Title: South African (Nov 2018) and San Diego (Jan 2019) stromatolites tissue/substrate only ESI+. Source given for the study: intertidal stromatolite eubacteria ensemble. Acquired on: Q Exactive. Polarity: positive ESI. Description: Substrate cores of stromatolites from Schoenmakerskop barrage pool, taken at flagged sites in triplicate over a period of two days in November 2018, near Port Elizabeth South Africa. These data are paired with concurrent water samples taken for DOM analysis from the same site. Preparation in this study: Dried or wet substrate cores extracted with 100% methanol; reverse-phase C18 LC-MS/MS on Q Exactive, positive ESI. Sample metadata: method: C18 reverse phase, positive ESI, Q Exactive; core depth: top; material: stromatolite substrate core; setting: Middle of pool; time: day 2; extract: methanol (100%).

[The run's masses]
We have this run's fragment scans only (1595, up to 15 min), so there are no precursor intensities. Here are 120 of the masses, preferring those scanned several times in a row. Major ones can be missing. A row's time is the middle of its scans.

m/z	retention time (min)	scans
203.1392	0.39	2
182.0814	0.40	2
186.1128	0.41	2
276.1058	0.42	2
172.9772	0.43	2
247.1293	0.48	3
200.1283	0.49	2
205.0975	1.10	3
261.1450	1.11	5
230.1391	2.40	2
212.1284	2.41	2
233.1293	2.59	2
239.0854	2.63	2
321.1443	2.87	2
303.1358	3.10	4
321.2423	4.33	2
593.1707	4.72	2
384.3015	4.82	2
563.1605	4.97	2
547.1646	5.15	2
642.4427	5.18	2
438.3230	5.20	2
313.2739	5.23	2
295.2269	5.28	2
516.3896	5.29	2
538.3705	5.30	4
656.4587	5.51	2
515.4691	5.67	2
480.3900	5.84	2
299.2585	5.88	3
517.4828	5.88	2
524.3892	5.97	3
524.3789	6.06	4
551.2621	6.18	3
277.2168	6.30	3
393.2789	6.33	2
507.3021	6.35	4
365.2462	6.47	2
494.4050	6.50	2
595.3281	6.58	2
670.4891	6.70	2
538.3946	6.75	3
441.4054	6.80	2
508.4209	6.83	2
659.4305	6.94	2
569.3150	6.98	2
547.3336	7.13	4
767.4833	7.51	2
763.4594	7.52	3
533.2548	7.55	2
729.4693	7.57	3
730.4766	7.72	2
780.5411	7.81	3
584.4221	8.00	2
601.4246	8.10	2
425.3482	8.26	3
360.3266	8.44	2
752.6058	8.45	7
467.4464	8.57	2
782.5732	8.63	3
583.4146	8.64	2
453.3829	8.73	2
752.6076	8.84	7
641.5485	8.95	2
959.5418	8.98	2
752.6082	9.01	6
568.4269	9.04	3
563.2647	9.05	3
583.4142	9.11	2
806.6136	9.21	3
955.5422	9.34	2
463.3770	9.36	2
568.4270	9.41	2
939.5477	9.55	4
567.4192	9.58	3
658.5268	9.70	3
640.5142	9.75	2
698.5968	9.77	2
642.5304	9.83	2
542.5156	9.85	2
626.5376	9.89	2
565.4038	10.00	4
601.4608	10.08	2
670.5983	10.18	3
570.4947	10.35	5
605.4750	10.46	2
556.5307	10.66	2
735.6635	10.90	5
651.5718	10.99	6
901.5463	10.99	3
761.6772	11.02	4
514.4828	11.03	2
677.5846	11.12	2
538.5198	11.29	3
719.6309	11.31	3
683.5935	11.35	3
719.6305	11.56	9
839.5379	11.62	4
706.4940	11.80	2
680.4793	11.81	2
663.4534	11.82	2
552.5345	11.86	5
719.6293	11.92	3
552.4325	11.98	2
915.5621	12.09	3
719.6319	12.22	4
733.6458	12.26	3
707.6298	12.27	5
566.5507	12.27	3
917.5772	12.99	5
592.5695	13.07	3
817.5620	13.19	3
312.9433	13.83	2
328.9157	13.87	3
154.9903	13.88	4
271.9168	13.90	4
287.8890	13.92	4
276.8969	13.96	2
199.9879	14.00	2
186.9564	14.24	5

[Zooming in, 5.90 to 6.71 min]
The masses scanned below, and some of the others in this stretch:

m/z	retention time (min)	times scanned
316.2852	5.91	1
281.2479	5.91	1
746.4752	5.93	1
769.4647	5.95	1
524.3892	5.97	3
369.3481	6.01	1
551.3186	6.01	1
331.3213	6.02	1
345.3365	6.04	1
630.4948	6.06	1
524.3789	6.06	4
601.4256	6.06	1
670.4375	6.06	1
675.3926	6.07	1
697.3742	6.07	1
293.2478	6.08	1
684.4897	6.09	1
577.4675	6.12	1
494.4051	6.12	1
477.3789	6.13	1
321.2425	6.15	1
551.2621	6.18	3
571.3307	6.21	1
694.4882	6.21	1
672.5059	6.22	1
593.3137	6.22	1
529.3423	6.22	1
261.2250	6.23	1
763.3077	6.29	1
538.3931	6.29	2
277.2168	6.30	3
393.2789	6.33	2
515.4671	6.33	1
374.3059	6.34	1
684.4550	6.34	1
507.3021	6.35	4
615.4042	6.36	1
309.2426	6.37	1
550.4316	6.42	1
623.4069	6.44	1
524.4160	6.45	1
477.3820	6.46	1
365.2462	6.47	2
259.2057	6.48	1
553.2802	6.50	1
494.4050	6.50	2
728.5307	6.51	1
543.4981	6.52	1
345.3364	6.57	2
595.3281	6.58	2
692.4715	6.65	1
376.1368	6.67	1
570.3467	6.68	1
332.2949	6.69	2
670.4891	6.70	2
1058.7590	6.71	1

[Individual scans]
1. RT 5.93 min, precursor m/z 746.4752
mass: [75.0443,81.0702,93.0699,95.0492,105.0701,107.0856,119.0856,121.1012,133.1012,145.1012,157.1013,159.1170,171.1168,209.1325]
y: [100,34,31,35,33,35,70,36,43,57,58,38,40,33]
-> Small ions: 171.1168 C13H15+, 159.1170 C12H15+, 157.1013 C12H13+, 145.1012 C11H13+, 133.1012 C10H13+, 121.1012 C9H13+, 119.0856 C9H11+, 107.0856 C8H11+, 105.0701 C8H9+, 95.0492 C6H7O+, 93.0699 C7H9+, 81.0702 C6H9+, 75.0443 C3H7O2+. Tentative formulas, best first: C42H69NO8P+, score 0.31.

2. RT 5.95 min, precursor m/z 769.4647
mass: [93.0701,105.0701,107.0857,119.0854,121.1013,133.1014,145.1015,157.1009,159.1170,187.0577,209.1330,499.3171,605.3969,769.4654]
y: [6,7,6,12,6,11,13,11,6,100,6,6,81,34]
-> Ion C46H66NaO8+, likely [M+Na]+ of C46H66O8; structure open.
Peak assignments: 769.4654 C46H66NaO8+ precursor; 605.3969 C40H54NaO3+; 499.3171 C32H44NaO3+; 209.1330 C16H17+; 187.0577 C6H12NaO5+; 159.1170 C12H15+; 157.1009 C12H13+; 145.1015 C11H13+; 133.1014 C10H13+; 121.1013 C9H13+; 119.0854 C9H11+; 107.0857 C8H11+; 105.0701 C8H9+; 93.0701 C7H9+

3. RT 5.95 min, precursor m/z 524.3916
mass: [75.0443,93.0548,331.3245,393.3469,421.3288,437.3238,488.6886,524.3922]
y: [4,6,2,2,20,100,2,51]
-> Ion formula probably C28H55NNaO6+. A better scan would help confirm this.
Peak assignments: 524.3922 C28H55NNaO6+ precursor; 437.3238 C24H46NaO5+; 421.3288 C24H46NaO4+; 93.0548 C3H9O3+; 75.0443 C3H7O2+

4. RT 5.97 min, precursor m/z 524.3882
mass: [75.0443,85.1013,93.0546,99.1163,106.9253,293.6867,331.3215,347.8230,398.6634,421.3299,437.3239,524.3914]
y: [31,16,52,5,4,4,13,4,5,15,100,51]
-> Small ions: 99.1163 C7H15+, 93.0546 C3H9O3+, 85.1013 C6H13+, 75.0443 C3H7O2+.

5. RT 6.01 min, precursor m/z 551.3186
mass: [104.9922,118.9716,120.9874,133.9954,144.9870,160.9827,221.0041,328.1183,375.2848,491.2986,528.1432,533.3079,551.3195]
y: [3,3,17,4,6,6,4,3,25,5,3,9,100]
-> Losses from the precursor: H2O to 533.3079, C2H4O2 to 491.2986, C6H8O6 to 375.2848.

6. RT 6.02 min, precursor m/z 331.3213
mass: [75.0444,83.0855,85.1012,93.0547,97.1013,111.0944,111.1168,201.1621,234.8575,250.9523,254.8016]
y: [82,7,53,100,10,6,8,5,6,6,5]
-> Probably MG O-17:0, C20H42O3, as [M+H]+.
Peak assignments: 111.1168 C8H15+; 97.1013 C7H13+; 93.0547 C3H9O3+; 85.1012 C6H13+; 83.0855 C6H11+; 75.0444 C3H7O2+

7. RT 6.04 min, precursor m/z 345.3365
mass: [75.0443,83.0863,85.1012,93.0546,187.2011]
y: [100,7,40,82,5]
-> Lipid MG O-18:0 (C21H44O3, [M+H]+); chains and positions are not fixed.
Peak assignments: 93.0546 C3H9O3+; 85.1012 C6H13+; 83.0863 C6H11+; 75.0443 C3H7O2+

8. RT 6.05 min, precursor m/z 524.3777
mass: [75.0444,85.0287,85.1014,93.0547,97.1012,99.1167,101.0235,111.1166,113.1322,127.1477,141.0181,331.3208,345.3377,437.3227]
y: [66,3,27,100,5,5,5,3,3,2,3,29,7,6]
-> Ion C26H54NO9+, likely [M+NH4]+ of C26H50O9; structure open.
Peak assignments: 345.3377 C21H45O3+; 331.3208 C20H43O3+; 101.0235 C4H5O3+; 99.1167 C7H15+; 97.1012 C7H13+; 93.0547 C3H9O3+; 85.1014 C6H13+; 75.0444 C3H7O2+
Chance of each structure for C26H50O9 [M+NH4]+: 0.07 CCCCCCCCCCCCCCCCCOCC(O)COC1OC(C(=O)O)C(O)C(O)C1O (in silico); 0.04 CC(C)CCCCCCCCCCCCCCOCC(O)COC1OC(C(=O)O)C(O)C(O)C1O (in silico); 0.89 not listed

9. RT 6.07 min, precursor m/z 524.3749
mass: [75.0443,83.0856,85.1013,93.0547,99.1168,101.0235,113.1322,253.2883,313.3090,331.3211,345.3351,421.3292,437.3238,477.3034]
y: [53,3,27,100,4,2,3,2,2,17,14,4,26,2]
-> Small ions: 93.0547 C3H9O3+, 85.1013 C6H13+, 75.0443 C3H7O2+. Tentative formulas, best first: C30H54NO4S+, score 0.32.

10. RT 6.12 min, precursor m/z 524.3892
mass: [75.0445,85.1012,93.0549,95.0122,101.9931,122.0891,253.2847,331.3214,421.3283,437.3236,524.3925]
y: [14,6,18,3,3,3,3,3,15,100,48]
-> Small ions: 93.0549 C3H9O3+, 85.1012 C6H13+, 75.0445 C3H7O2+.

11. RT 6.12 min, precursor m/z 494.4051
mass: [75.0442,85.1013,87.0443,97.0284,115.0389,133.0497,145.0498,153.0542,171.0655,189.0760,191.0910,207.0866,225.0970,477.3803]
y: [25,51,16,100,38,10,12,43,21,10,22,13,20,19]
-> Ion C26H56NO7+, likely [M+NH4]+ of C26H52O7; structure open. Likely class: Glycerolipids.
Peak assignments: 477.3803 C26H53O7+; 225.0970 C8H17O7+; 207.0866 C8H15O6+; 191.0910 C8H15O5+; 189.0760 C8H13O5+; 171.0655 C8H11O4+; 153.0542 C8H9O3+; 145.0498 C6H9O4+; 133.0497 C5H9O4+; 115.0389 C5H7O3+; 97.0284 C5H5O2+; 87.0443 C4H7O2+; 85.1013 C6H13+; 75.0442 C3H7O2+
Chance of each structure for C26H52O7 [M+NH4]+: 0.11 CCCCCCCCCCCCCCCCCCOCC(O)COC1C(O)C(O)C(O)C1O (in silico); 0.03 CC(C)CCCCCCCCCCCCCCCOCC(O)COC1C(O)C(O)C(O)C1O (in silico); 0.86 not listed

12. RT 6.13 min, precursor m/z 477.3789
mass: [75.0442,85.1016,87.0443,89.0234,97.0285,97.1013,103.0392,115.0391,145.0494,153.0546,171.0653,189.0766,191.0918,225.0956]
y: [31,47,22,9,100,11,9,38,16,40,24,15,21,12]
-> Elutes with scan 11, and the two masses fit one molecule, C26H52O7, as [M+NH4]+ there and [M+H]+ here. So this ion is probably C26H53O7+.
Peak assignments: 191.0918 C8H15O5+; 189.0766 C8H13O5+; 171.0653 C8H11O4+; 153.0546 C8H9O3+; 145.0494 C6H9O4+; 115.0391 C5H7O3+; 103.0392 C4H7O3+; 97.1013 C7H13+; 97.0285 C5H5O2+; 89.0234 C3H5O3+; 87.0443 C4H7O2+; 85.1016 C6H13+; 75.0442 C3H7O2+
Chance of each structure for C26H52O7 [M+H]+: 0.13 CCCCCCCCCCCCCCCCCCOCC(O)COC1C(O)C(O)C(O)C1O (in silico); 0.04 CCCCCCCCCCCCCCCCCCOCC(CO)OC1OCC(O)C(O)C1O; 0.03 2-(2-hydroxy-3-octadecoxypropoxy)oxane-3,4,5-triol, CCCCCCCCCCCCCCCCCCOCC(O)COC1OCC(O)C(O)C1O; 0.03 CC(C)CCCCCCCCCCCCCCCOCC(O)COC1C(O)C(O)C(O)C1O (in silico); 0.77 not listed

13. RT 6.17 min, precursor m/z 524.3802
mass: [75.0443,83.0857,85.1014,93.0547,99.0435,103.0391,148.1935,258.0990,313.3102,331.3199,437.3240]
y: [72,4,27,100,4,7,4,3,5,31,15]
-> Ion C26H54NO9+, likely [M+NH4]+ of C26H50O9; structure open.
Peak assignments: 331.3199 C20H43O3+; 313.3102 C20H41O2+; 103.0391 C4H7O3+; 93.0547 C3H9O3+; 85.1014 C6H13+; 75.0443 C3H7O2+
Chance of each structure for C26H50O9 [M+NH4]+: 0.07 CCCCCCCCCCCCCCCCCOCC(O)COC1OC(C(=O)O)C(O)C(O)C1O (in silico); 0.04 CC(C)CCCCCCCCCCCCCCOCC(O)COC1OC(C(=O)O)C(O)C(O)C1O (in silico); 0.89 not listed

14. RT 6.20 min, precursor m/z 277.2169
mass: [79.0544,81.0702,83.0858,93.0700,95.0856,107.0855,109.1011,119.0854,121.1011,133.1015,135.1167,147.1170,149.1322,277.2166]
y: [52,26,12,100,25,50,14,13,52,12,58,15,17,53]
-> Ion formula C18H29O2+; adduct and structure open.
Peak assignments: 277.2166 C18H29O2+ precursor; 149.1322 C11H17+; 147.1170 C11H15+; 135.1167 C10H15+; 133.1015 C10H13+; 121.1011 C9H13+; 119.0854 C9H11+; 109.1011 C8H13+; 107.0855 C8H11+; 95.0856 C7H11+; 93.0700 C7H9+; 83.0858 C6H11+; 81.0702 C6H9+; 79.0544 C6H7+

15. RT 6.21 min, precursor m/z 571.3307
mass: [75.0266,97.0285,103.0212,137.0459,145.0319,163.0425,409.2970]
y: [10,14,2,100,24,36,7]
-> Small ions: 137.0459 C5H5N4O+, 97.0285 C5H5O2+.

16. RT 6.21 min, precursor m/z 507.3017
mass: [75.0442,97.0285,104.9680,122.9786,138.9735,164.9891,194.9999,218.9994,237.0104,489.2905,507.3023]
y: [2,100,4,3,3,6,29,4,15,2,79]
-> Small ions: 97.0285 C5H5O2+. Tentative formulas, best first: C22H43N4O9+, score 0.10.

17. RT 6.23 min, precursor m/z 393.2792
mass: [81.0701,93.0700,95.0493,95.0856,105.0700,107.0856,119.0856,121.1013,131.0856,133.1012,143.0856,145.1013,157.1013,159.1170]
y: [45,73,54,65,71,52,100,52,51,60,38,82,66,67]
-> Ion C27H37O2+, likely [M+H]+ of C27H36O2; structure open.
Peak assignments: 159.1170 C12H15+; 157.1013 C12H13+; 145.1013 C11H13+; 143.0856 C11H11+; 133.1012 C10H13+; 131.0856 C10H11+; 121.1013 C9H13+; 119.0856 C9H11+; 107.0856 C8H11+; 105.0700 C8H9+; 95.0856 C7H11+; 95.0493 C6H7O+; 93.0700 C7H9+; 81.0701 C6H9+
Chance of each structure for C27H36O2 [M+H]+: 0.37 3-hydroxy-10'-apo-alpha-carotenal, CC(C=CC=O)=CC=CC=C(C)C=CC=C(C)C=CC1C(C)=CC(O)CC1(C)C; 0.63 not listed

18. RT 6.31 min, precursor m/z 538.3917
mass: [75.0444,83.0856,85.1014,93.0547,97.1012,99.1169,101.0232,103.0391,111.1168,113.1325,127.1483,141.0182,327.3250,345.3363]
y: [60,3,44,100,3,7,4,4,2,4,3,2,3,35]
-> Ion C27H56NO9+, likely [M+NH4]+ of C27H52O9; structure open.
Peak assignments: 345.3363 C21H45O3+; 113.1325 C8H17+; 101.0232 C4H5O3+; 99.1169 C7H15+; 93.0547 C3H9O3+; 85.1014 C6H13+; 75.0444 C3H7O2+
Chance of each structure for C27H52O9 [M+NH4]+: 0.14 CCCCCCCCCCCCCCCCCCOCC(O)COC1OC(C(=O)O)C(O)C(O)C1O (in silico); 0.03 CCCCCCCCCCCCCCCCCCOCC(CO)OC1OC(C(=O)O)C(O)C(O)C1O (in silico); 0.83 not listed

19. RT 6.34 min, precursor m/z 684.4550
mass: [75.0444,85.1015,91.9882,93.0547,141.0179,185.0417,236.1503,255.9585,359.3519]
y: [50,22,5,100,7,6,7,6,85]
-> Small ions: 93.0547 C3H9O3+, 85.1015 C6H13+, 75.0444 C3H7O2+.

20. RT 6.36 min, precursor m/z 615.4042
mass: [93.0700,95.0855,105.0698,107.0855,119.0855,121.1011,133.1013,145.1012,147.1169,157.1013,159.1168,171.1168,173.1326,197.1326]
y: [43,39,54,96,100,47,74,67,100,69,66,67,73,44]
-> Level 3: related to the [M+H]+ ion of Astaxanthin, CC(C=CC=C(C)C=CC1C(C)C(=O)C(=O)CC1(C)C)=CC=CC=C(C)C=CC=C(C)C=CC1C(C)C(=O)C(=O)CC1(C)C, with +H2O (+18.0106 Da). That gives C40H55O5+. Probably water added: a hydrated form, or a less dehydrated ion of the same compound; the site is not known. The scaffold is a hypothesis.
Peak assignments: 197.1326 C15H17+; 173.1326 C13H17+; 171.1168 C13H15+; 159.1168 C12H15+; 157.1013 C12H13+; 147.1169 C11H15+; 145.1012 C11H13+; 133.1013 C10H13+; 121.1011 C9H13+; 119.0855 C9H11+; 107.0855 C8H11+; 105.0698 C8H9+; 95.0855 C7H11+; 93.0700 C7H9+

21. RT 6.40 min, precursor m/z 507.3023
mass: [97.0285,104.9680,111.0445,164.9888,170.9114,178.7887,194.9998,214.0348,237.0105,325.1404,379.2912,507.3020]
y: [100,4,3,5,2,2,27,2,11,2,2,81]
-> Small ions: 97.0285 C5H5O2+. Tentative formulas, best first: C22H43N4O9+, score 0.26.

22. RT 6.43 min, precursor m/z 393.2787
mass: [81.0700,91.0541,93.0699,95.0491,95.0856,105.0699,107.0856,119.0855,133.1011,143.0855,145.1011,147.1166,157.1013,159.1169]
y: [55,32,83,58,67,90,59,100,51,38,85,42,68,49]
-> Ion C27H37O2+, likely [M+H]+ of C27H36O2; structure open. Likely class: Prenol lipids.
Peak assignments: 159.1169 C12H15+; 157.1013 C12H13+; 147.1166 C11H15+; 145.1011 C11H13+; 143.0855 C11H11+; 133.1011 C10H13+; 119.0855 C9H11+; 107.0856 C8H11+; 105.0699 C8H9+; 95.0856 C7H11+; 95.0491 C6H7O+; 93.0699 C7H9+; 91.0541 C7H7+; 81.0700 C6H9+
Chance of each structure for C27H36O2 [M+H]+: 0.37 3-hydroxy-10'-apo-alpha-carotenal, CC(C=CC=O)=CC=CC=C(C)C=CC=C(C)C=CC1C(C)=CC(O)CC1(C)C; 0.63 not listed

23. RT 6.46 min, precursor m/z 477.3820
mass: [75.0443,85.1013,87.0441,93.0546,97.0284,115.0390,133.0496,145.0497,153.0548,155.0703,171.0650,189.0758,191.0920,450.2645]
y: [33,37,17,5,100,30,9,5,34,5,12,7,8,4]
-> Ion C26H53O7+, likely [M+H]+ of C26H52O7; structure open.
Peak assignments: 191.0920 C8H15O5+; 189.0758 C8H13O5+; 171.0650 C8H11O4+; 155.0703 C8H11O3+; 153.0548 C8H9O3+; 145.0497 C6H9O4+; 133.0496 C5H9O4+; 115.0390 C5H7O3+; 97.0284 C5H5O2+; 93.0546 C3H9O3+; 87.0441 C4H7O2+; 85.1013 C6H13+; 75.0443 C3H7O2+
Chance of each structure for C26H52O7 [M+H]+: 0.13 CCCCCCCCCCCCCCCCCCOCC(O)COC1C(O)C(O)C(O)C1O (in silico); 0.04 CCCCCCCCCCCCCCCCCCOCC(CO)OC1OCC(O)C(O)C1O; 0.03 2-(2-hydroxy-3-octadecoxypropoxy)oxane-3,4,5-triol, CCCCCCCCCCCCCCCCCCOCC(O)COC1OCC(O)C(O)C1O; 0.03 CC(C)CCCCCCCCCCCCCCCOCC(O)COC1C(O)C(O)C(O)C1O (in silico); 0.77 not listed

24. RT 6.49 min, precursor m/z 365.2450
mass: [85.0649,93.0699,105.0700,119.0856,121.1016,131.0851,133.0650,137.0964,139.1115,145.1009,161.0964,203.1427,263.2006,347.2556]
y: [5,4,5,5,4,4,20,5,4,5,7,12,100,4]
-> Ion formula probably C23H34NaO2+. This ion alone may not settle the call.
Peak assignments: 263.2006 C17H27O2+; 203.1427 C14H19O+; 161.0964 C11H13O+; 145.1009 C11H13+; 139.1115 C9H15O+; 137.0964 C9H13O+; 133.0650 C9H9O+; 121.1016 C9H13+; 119.0856 C9H11+; 105.0700 C8H9+; 93.0699 C7H9+; 85.0649 C5H9O+

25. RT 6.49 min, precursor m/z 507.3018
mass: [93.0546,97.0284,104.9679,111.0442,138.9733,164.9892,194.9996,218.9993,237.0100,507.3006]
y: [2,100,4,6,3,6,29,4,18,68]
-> Small ions: 111.0442 C6H7O2+, 97.0284 C5H5O2+. Tentative formulas, best first: C22H43N4O9+, score 0.10.

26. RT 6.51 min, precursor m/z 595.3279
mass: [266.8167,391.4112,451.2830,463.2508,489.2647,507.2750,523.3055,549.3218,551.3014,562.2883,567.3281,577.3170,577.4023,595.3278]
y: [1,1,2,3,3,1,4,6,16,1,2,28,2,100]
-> Ion C36H43N4O4+, likely [M+H]+ of C36H42N4O4; structure open.
Peak assignments: 595.3278 C36H43N4O4+ precursor; 577.3170 C36H41N4O3+; 551.3014 C34H39N4O3+; 549.3218 C35H41N4O2+; 523.3055 C33H39N4O2+; 507.2750 C32H35N4O2+; 489.2647 C32H33N4O+
Chance of each structure for C36H42N4O4 [M+H]+: 0.07 CCCC1=C(C)c2cc3[nH]c(c(C)c4nc(c5c6[nH]c(cc1n2)c(CC)c6C(O)=C5)C(CCC(=O)O)C4C)c(C)c3C(C)O; 0.03 CCC1=C(C)c2cc3[nH]c(c(C)c4nc(c5c6[nH]c(cc1n2)c(CC)c6C(=O)C5)C(CCC(=O)OC)C4C)c(C)c3C(C)O; 0.90 not listed

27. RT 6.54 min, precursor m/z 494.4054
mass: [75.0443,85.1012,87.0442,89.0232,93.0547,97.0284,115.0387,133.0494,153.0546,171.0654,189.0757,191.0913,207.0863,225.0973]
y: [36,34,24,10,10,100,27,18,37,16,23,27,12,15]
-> Ion C26H56NO7+, likely [M+NH4]+ of C26H52O7; structure open.
Peak assignments: 225.0973 C8H17O7+; 207.0863 C8H15O6+; 191.0913 C8H15O5+; 189.0757 C8H13O5+; 171.0654 C8H11O4+; 153.0546 C8H9O3+; 133.0494 C5H9O4+; 115.0387 C5H7O3+; 97.0284 C5H5O2+; 93.0547 C3H9O3+; 89.0232 C3H5O3+; 87.0442 C4H7O2+; 85.1012 C6H13+; 75.0443 C3H7O2+
Chance of each structure for C26H52O7 [M+NH4]+: 0.11 CCCCCCCCCCCCCCCCCCOCC(O)COC1C(O)C(O)C(O)C1O (in silico); 0.03 CC(C)CCCCCCCCCCCCCCCOCC(O)COC1C(O)C(O)C(O)C1O (in silico); 0.86 not listed

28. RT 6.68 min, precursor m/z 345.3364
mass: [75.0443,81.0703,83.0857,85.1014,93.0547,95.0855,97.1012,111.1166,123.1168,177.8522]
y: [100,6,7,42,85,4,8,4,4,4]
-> Tentative: MG O-18:0 (C21H44O3, [M+H]+).
Peak assignments: 97.1012 C7H13+; 95.0855 C7H11+; 93.0547 C3H9O3+; 85.1014 C6H13+; 83.0857 C6H11+; 81.0703 C6H9+; 75.0443 C3H7O2+

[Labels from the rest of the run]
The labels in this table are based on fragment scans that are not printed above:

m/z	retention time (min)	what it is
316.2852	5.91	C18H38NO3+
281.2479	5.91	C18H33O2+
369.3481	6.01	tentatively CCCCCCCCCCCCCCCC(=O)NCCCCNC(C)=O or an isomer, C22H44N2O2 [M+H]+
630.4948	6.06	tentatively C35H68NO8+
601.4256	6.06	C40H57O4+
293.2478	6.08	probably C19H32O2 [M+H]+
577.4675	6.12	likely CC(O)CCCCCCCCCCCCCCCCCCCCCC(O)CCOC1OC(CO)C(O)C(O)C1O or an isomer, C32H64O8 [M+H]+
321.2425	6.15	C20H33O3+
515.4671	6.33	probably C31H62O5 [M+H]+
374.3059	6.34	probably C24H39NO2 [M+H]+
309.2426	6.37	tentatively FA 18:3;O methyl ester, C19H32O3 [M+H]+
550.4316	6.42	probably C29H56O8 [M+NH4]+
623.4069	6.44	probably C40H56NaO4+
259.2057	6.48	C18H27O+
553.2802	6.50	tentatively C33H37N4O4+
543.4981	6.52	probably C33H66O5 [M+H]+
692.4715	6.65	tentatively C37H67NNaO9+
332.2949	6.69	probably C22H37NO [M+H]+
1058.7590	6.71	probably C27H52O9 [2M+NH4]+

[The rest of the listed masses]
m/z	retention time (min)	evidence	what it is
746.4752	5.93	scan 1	unassigned
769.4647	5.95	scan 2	probably C46H66O8 [M+Na]+
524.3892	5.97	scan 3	tentatively C28H55NNaO6+
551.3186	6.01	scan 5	unassigned
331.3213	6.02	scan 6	likely MG O-17:0, C20H42O3 [M+H]+
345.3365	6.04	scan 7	MG O-18:0, C21H44O3 [M+H]+
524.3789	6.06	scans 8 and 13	probably C26H50O9 [M+NH4]+
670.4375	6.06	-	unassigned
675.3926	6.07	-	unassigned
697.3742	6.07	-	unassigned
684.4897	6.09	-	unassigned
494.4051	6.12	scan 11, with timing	probably [M+NH4]+ of the molecule that gives 477.3789 (C26H52O7)
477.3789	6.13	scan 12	probably C26H52O7 [M+H]+
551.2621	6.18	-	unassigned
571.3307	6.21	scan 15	unassigned
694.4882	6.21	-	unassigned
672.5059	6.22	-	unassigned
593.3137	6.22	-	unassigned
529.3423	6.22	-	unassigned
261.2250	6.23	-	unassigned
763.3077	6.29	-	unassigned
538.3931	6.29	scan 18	probably C27H52O9 [M+NH4]+
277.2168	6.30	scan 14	C18H29O2+
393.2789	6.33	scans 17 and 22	probably C27H36O2 [M+H]+
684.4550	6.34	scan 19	unassigned
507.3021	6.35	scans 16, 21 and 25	unassigned
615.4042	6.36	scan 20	C40H55O5+
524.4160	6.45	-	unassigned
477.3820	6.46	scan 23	probably C26H52O7 [M+H]+
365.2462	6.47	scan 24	tentatively C23H34NaO2+
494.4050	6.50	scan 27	probably C26H52O7 [M+NH4]+
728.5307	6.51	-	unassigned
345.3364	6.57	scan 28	tentatively MG O-18:0 or an isomer, C21H44O3 [M+H]+
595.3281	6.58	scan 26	probably C36H42N4O4 [M+H]+
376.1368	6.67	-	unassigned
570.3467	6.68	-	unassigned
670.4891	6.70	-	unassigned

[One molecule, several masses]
- At 6.13 min, 2 masses probably come from one molecule, C26H52O7: 477.3789 [M+H]+ and 494.4051 [M+NH4]+.